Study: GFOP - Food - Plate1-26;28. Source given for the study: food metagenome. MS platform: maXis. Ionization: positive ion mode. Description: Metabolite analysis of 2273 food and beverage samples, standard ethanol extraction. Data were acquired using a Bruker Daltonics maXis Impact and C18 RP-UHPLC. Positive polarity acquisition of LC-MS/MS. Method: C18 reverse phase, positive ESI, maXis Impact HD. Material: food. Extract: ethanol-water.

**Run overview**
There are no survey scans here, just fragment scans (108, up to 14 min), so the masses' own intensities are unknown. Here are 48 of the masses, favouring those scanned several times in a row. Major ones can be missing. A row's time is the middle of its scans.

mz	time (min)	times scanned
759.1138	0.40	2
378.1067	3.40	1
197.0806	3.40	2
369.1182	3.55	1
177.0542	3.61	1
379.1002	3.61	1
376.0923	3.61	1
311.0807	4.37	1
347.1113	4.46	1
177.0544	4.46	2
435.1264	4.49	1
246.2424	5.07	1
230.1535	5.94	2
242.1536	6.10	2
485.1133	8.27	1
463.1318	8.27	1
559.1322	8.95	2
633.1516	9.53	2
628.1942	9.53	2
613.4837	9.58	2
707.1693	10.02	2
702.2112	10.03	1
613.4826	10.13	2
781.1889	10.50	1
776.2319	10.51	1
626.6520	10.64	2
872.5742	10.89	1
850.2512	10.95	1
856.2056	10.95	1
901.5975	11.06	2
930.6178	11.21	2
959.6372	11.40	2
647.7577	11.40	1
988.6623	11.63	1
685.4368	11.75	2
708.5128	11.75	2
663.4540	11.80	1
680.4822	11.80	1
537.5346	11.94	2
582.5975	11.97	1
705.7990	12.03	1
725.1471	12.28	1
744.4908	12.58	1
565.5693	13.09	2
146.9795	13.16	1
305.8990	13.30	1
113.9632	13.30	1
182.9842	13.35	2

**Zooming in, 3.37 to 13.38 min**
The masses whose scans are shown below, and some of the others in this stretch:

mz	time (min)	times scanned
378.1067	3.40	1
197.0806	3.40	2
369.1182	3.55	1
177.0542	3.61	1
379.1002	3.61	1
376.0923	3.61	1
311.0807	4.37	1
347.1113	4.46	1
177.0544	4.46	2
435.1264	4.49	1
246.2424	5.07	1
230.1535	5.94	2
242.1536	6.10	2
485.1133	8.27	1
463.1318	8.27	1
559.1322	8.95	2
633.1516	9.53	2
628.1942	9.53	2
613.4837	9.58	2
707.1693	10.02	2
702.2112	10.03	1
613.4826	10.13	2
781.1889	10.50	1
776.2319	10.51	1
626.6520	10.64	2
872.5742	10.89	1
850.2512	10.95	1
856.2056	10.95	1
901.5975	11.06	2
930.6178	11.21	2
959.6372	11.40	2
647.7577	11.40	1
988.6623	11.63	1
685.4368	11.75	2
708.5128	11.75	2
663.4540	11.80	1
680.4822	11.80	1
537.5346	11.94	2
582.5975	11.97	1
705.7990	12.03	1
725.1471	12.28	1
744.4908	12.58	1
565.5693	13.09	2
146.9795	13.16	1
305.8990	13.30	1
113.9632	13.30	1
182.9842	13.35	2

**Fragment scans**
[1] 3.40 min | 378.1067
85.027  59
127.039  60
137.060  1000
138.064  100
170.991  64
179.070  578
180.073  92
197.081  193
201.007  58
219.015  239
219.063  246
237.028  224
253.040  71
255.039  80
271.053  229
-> Ranked ion formulas (unconfirmed): C18H17N3NaO5+ 0.09.

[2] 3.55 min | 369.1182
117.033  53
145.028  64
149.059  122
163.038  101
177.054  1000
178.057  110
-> [M+H]+ of C17H20O9; best candidate, uncertain: 3-O-Feruloylquinic acid, COc1cc(C=CC(=O)OC2CC(O)(C(=O)O)CC(O)C2O)ccc1O. Class: Organooxygen compounds.
Annotated peaks: 117.033: C8H5O+; 145.028: C9H5O2+; 149.059: C9H9O2+; 163.038: C9H7O3+; 177.054: C10H9O3+
Candidates for C17H20O9 [M+H]+, with the chance of each: 3-O-Feruloylquinic acid, COc1cc(C=CC(=O)OC2CC(O)(C(=O)O)CC(O)C2O)ccc1O (53%); COc1ccc(C=CC(=O)OC2CC(O)(C(=O)O)CC(O)C2O)cc1O (8%); 4-Feruloylquinic acid, COc1cc(C=CC(=O)OC2C(O)CC(O)(C(=O)O)CC2O)ccc1O (4%); something else (35%)

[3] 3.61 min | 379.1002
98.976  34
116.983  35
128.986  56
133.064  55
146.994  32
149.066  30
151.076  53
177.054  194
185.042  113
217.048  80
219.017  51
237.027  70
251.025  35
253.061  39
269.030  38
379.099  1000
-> Tentative composition C16H20NaO9+.
Annotated peaks: 116.983: C3HO5+; 133.064: C9H9O+; 151.076: C9H11O2+; 177.054: C10H9O3+; 185.042: C6H10NaO5+; 269.030: C11H9O8+; 379.099: C16H20NaO9+ (precursor)
Candidates for C16H20O9 [M+Na]+, with the chance of each: Feruloyl Hexoside, COc1cc(C=CC(=O)OC2OC(CO)C(O)C(O)C2O)ccc1O (13%); COc1cc(C=CC(=O)O)ccc1OC1OC(CO)C(O)C(O)C1O (3%); Gentiopicroside, C=CC1C2=CCOC(=O)C2=COC1OC1OC(CO)C(O)C(O)C1O (3%); something else (81%)

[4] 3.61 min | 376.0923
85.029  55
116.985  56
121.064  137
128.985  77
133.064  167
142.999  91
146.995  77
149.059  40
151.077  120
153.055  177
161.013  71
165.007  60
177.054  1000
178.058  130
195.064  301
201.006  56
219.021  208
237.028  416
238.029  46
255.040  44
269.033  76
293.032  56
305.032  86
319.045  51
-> By mass alone: 153.055 C8H9O3+, 85.029 C4H5O2+.

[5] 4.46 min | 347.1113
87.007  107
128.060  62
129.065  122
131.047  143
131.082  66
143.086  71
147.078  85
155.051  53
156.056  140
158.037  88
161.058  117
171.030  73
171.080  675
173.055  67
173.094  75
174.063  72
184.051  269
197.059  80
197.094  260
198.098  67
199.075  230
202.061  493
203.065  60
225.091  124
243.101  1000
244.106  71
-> Mass differences fit C6H8O6 to 171.080. By mass alone: 173.055 C6H9N2O4+, 143.086 C11H11+, 87.007 C3H3O3+.

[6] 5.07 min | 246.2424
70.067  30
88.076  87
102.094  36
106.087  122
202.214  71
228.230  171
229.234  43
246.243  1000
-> The ion is C14H32NO2+. This scan alone may not settle the call.

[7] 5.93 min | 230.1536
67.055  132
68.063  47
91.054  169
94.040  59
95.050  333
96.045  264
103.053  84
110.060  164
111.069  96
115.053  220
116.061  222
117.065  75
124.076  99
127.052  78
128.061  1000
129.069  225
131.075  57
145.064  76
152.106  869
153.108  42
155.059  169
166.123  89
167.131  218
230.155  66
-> Probably FA 11:6 amide of isobutylamine, C15H19NO, as [M+H]+.
Annotated peaks: 67.055: C5H7+; 91.054: C7H7+; 95.050: C6H7O+; 96.045: C5H6NO+; 110.060: C6H8NO+; 124.076: C7H10NO+; 128.061: C10H8+•; 129.069: C10H9+; 145.064: C10H9O+ (loss of C5H11N); 152.106: C9H14NO+ (loss of C6H6); 166.123: C10H16NO+ (loss of C5H4); 230.155: C15H20NO+ (precursor)

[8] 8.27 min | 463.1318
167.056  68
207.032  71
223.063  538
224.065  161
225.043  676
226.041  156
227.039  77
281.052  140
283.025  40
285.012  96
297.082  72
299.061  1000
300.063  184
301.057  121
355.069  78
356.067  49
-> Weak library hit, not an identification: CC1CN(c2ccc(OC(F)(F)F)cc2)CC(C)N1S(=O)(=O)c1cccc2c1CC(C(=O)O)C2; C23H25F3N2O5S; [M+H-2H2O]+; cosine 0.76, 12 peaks.

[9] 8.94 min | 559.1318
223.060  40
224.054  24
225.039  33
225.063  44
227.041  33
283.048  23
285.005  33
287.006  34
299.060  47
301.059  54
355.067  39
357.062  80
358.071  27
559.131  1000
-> Reads as siloxane background ion. This scan alone may not settle the call.

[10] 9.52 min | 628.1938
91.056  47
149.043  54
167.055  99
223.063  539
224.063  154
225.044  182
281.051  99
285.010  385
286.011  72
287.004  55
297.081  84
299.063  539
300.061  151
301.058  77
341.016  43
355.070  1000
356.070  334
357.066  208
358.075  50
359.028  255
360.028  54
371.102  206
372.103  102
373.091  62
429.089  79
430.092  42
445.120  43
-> Reads as siloxane background ion.

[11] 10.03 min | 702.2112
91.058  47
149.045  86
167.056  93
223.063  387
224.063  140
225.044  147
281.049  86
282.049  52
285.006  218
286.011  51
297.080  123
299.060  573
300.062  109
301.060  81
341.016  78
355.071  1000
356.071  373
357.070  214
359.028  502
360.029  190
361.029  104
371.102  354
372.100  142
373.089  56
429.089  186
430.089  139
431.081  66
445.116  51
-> Reads as siloxane background ion.

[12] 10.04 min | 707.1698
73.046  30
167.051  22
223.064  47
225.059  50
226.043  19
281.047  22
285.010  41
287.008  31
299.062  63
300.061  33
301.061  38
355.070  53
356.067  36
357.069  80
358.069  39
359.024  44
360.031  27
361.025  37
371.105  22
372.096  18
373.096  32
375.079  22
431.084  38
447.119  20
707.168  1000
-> Reads as siloxane background ion. This scan alone may not settle the call.

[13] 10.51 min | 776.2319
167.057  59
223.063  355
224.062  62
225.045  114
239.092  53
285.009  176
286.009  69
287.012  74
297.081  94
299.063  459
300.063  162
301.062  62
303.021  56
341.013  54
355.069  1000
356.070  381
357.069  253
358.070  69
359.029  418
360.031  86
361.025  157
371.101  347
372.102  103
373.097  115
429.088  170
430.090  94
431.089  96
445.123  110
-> Reads as siloxane background ion.

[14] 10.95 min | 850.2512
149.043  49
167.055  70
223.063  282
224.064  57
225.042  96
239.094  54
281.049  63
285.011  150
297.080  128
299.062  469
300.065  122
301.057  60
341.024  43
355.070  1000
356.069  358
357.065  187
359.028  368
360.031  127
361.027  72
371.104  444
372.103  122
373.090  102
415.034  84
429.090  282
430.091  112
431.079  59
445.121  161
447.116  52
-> Reads as siloxane background ion.

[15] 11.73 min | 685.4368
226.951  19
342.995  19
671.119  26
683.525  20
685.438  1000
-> Tentative composition C42H63NaO4P+. This ion alone may not settle the call.

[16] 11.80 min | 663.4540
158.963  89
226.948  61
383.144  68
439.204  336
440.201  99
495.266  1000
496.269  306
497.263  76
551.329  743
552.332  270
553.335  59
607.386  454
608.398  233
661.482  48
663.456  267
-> [M+H]+, C42H63O4P, CC(C)(C)c1ccc(OP(=O)(Oc2ccc(C(C)(C)C)cc2C(C)(C)C)Oc2ccc(C(C)(C)C)cc2C(C)(C)C)c(C(C)(C)C)c1, Tris(2,4-di-tert-butylphenyl)phosphate [level 2]. Belongs to Organic acids and derivatives / Organic phosphoric acids and derivatives.
Annotated peaks: 439.204: C26H32O4P+; 495.266: C30H40O4P+; 551.329: C34H48O4P+; 608.398: C38H57O4P+•; 663.456: C42H64O4P+ (precursor)

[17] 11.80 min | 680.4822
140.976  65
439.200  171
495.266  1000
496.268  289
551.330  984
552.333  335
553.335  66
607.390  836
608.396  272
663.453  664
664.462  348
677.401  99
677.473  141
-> Elutes with scan 16, and together they fit one molecule, C42H63O4P, as [M+H]+ there and [M+NH4]+ here. [M+NH4]+ of C42H63O4P, probably Tris(2,4-di-tert-butylphenyl)phosphate, CC(C)(C)c1ccc(OP(=O)(Oc2ccc(C(C)(C)C)cc2C(C)(C)C)Oc2ccc(C(C)(C)C)cc2C(C)(C)C)c(C(C)(C)C)c1. Class: Organic phosphoric acids and derivatives.
Annotated peaks: 439.200: C26H32O4P+; 495.266: C30H40O4P+; 551.330: C34H48O4P+; 607.390: C38H56O4P+ (loss of C4H11N); 663.453: C42H64O4P+ (loss of NH3); 664.462: C42H65O4P+•
Candidates for C42H63O4P [M+NH4]+, with the chance of each: Tris(2,4-di-tert-butylphenyl)phosphate, CC(C)(C)c1ccc(OP(=O)(Oc2ccc(C(C)(C)C)cc2C(C)(C)C)Oc2ccc(C(C)(C)C)cc2C(C)(C)C)c(C(C)(C)C)c1 (80%); something else (20%)

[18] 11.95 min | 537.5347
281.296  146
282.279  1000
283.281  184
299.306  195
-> [M+H]+ of C34H68N2O2; a weak lead is N-[2-(hexadecanoylamino)ethyl]hexadecanamide, CCCCCCCCCCCCCCCC(=O)NCCNC(=O)CCCCCCCCCCCCCCC or something close to it.
Annotated peaks: 281.296: C18H37N2+; 282.279: C18H36NO+; 299.306: C18H39N2O+

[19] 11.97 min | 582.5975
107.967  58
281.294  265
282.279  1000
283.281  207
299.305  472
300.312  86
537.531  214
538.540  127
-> Likely N-[2-(hexadecanoylamino)ethyl]octadecanamide, CCCCCCCCCCCCCCCCCC(=O)NCCNC(=O)CCCCCCCCCCCCCCC or a close isomer (C36H72N2O2, [M+NH4]+).
Annotated peaks: 281.294: C18H37N2+; 282.279: C18H36NO+; 299.305: C18H39N2O+

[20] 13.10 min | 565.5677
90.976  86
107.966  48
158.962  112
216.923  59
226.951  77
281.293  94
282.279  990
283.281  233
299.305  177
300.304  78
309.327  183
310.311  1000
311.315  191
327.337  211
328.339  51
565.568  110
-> [M+H]+ of C36H72N2O2; a weak lead is N-[2-(hexadecanoylamino)ethyl]octadecanamide, CCCCCCCCCCCCCCCCCC(=O)NCCNC(=O)CCCCCCCCCCCCCCC or something close to it.
Annotated peaks: 282.279: C18H36NO+; 299.305: C18H39N2O+; 309.327: C20H41N2+; 310.311: C20H40NO+; 327.337: C20H43N2O+; 565.568: C36H73N2O2+ (precursor)

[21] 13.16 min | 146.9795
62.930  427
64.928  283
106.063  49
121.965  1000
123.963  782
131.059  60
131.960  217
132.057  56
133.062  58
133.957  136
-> Reads as inorganic or metal-containing ion.

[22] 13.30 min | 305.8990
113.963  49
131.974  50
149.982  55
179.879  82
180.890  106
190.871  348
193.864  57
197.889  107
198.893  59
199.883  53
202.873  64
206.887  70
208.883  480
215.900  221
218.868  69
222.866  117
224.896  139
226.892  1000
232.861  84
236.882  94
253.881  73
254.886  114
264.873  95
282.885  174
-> Reads as inorganic or metal-containing ion.

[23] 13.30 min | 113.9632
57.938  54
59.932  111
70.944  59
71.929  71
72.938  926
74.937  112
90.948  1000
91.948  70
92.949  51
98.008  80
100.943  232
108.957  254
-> Reads as inorganic or metal-containing ion.

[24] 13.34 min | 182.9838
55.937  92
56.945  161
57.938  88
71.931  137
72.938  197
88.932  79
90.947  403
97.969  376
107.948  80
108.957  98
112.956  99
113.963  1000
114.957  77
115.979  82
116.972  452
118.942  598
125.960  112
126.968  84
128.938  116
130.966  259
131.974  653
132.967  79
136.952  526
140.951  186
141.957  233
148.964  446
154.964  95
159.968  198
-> Reads as inorganic or metal-containing ion.

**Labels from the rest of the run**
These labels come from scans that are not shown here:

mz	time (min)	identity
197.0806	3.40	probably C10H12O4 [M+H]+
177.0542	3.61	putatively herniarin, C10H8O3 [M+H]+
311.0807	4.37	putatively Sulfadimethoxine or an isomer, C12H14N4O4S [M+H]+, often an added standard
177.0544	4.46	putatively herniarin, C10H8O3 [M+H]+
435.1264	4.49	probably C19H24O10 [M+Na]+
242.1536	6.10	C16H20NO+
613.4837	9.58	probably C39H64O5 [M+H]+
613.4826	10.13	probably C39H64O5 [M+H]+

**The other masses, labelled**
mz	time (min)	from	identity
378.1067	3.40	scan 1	unassigned
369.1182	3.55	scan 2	tentatively 3-O-Feruloylquinic acid, C17H20O9 [M+H]+
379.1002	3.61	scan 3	tentatively C16H20NaO9+
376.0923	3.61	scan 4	unassigned
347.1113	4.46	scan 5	unassigned
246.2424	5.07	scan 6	probably C14H32NO2+
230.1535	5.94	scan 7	likely FA 11:6 amide of isobutylamine, C15H19NO [M+H]+
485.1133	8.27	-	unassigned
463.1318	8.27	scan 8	unassigned
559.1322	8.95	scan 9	probably a siloxane background ion
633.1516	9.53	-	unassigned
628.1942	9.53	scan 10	probably a siloxane background ion
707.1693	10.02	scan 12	probably a siloxane background ion
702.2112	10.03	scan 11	probably a siloxane background ion
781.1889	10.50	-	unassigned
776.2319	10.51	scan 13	probably a siloxane background ion
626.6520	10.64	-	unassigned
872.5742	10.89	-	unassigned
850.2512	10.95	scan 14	probably a siloxane background ion
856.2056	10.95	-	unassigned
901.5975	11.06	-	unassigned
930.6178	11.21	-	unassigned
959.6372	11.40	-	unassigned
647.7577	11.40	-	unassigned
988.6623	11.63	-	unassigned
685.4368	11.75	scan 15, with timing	probably [M+Na]+ of the molecule that gives 663.4540 (putatively Tris(2,4-di-tert-butylphenyl)phosphate), usually a lab contaminant
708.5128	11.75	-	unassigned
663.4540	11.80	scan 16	putatively Tris(2,4-di-tert-butylphenyl)phosphate, C42H63O4P [M+H]+, usually a lab contaminant
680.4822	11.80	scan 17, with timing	probably [M+NH4]+ of the molecule that gives 663.4540 (putatively Tris(2,4-di-tert-butylphenyl)phosphate), usually a lab contaminant
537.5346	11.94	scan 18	tentatively N-[2-(hexadecanoylamino)ethyl]hexadecanamide or an isomer, C34H68N2O2 [M+H]+, usually a lab contaminant
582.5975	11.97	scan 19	likely N-[2-(hexadecanoylamino)ethyl]octadecanamide or an isomer, C36H72N2O2 [M+NH4]+, usually a lab contaminant
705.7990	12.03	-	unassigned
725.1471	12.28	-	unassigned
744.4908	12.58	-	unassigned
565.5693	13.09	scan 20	tentatively N-[2-(hexadecanoylamino)ethyl]octadecanamide or an isomer, C36H72N2O2 [M+H]+, usually a lab contaminant
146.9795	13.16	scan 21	probably an inorganic or metal-containing ion
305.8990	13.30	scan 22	probably an inorganic or metal-containing ion
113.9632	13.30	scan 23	probably an inorganic or metal-containing ion
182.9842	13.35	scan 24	probably an inorganic or metal-containing ion

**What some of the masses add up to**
- At 11.80 min, 3 masses probably come from one molecule, putatively Tris(2,4-di-tert-butylphenyl)phosphate (C42H63O4P), usually a lab contaminant: 663.4540 [M+H]+, 685.4368 [M+Na]+ and 680.4822 [M+NH4]+.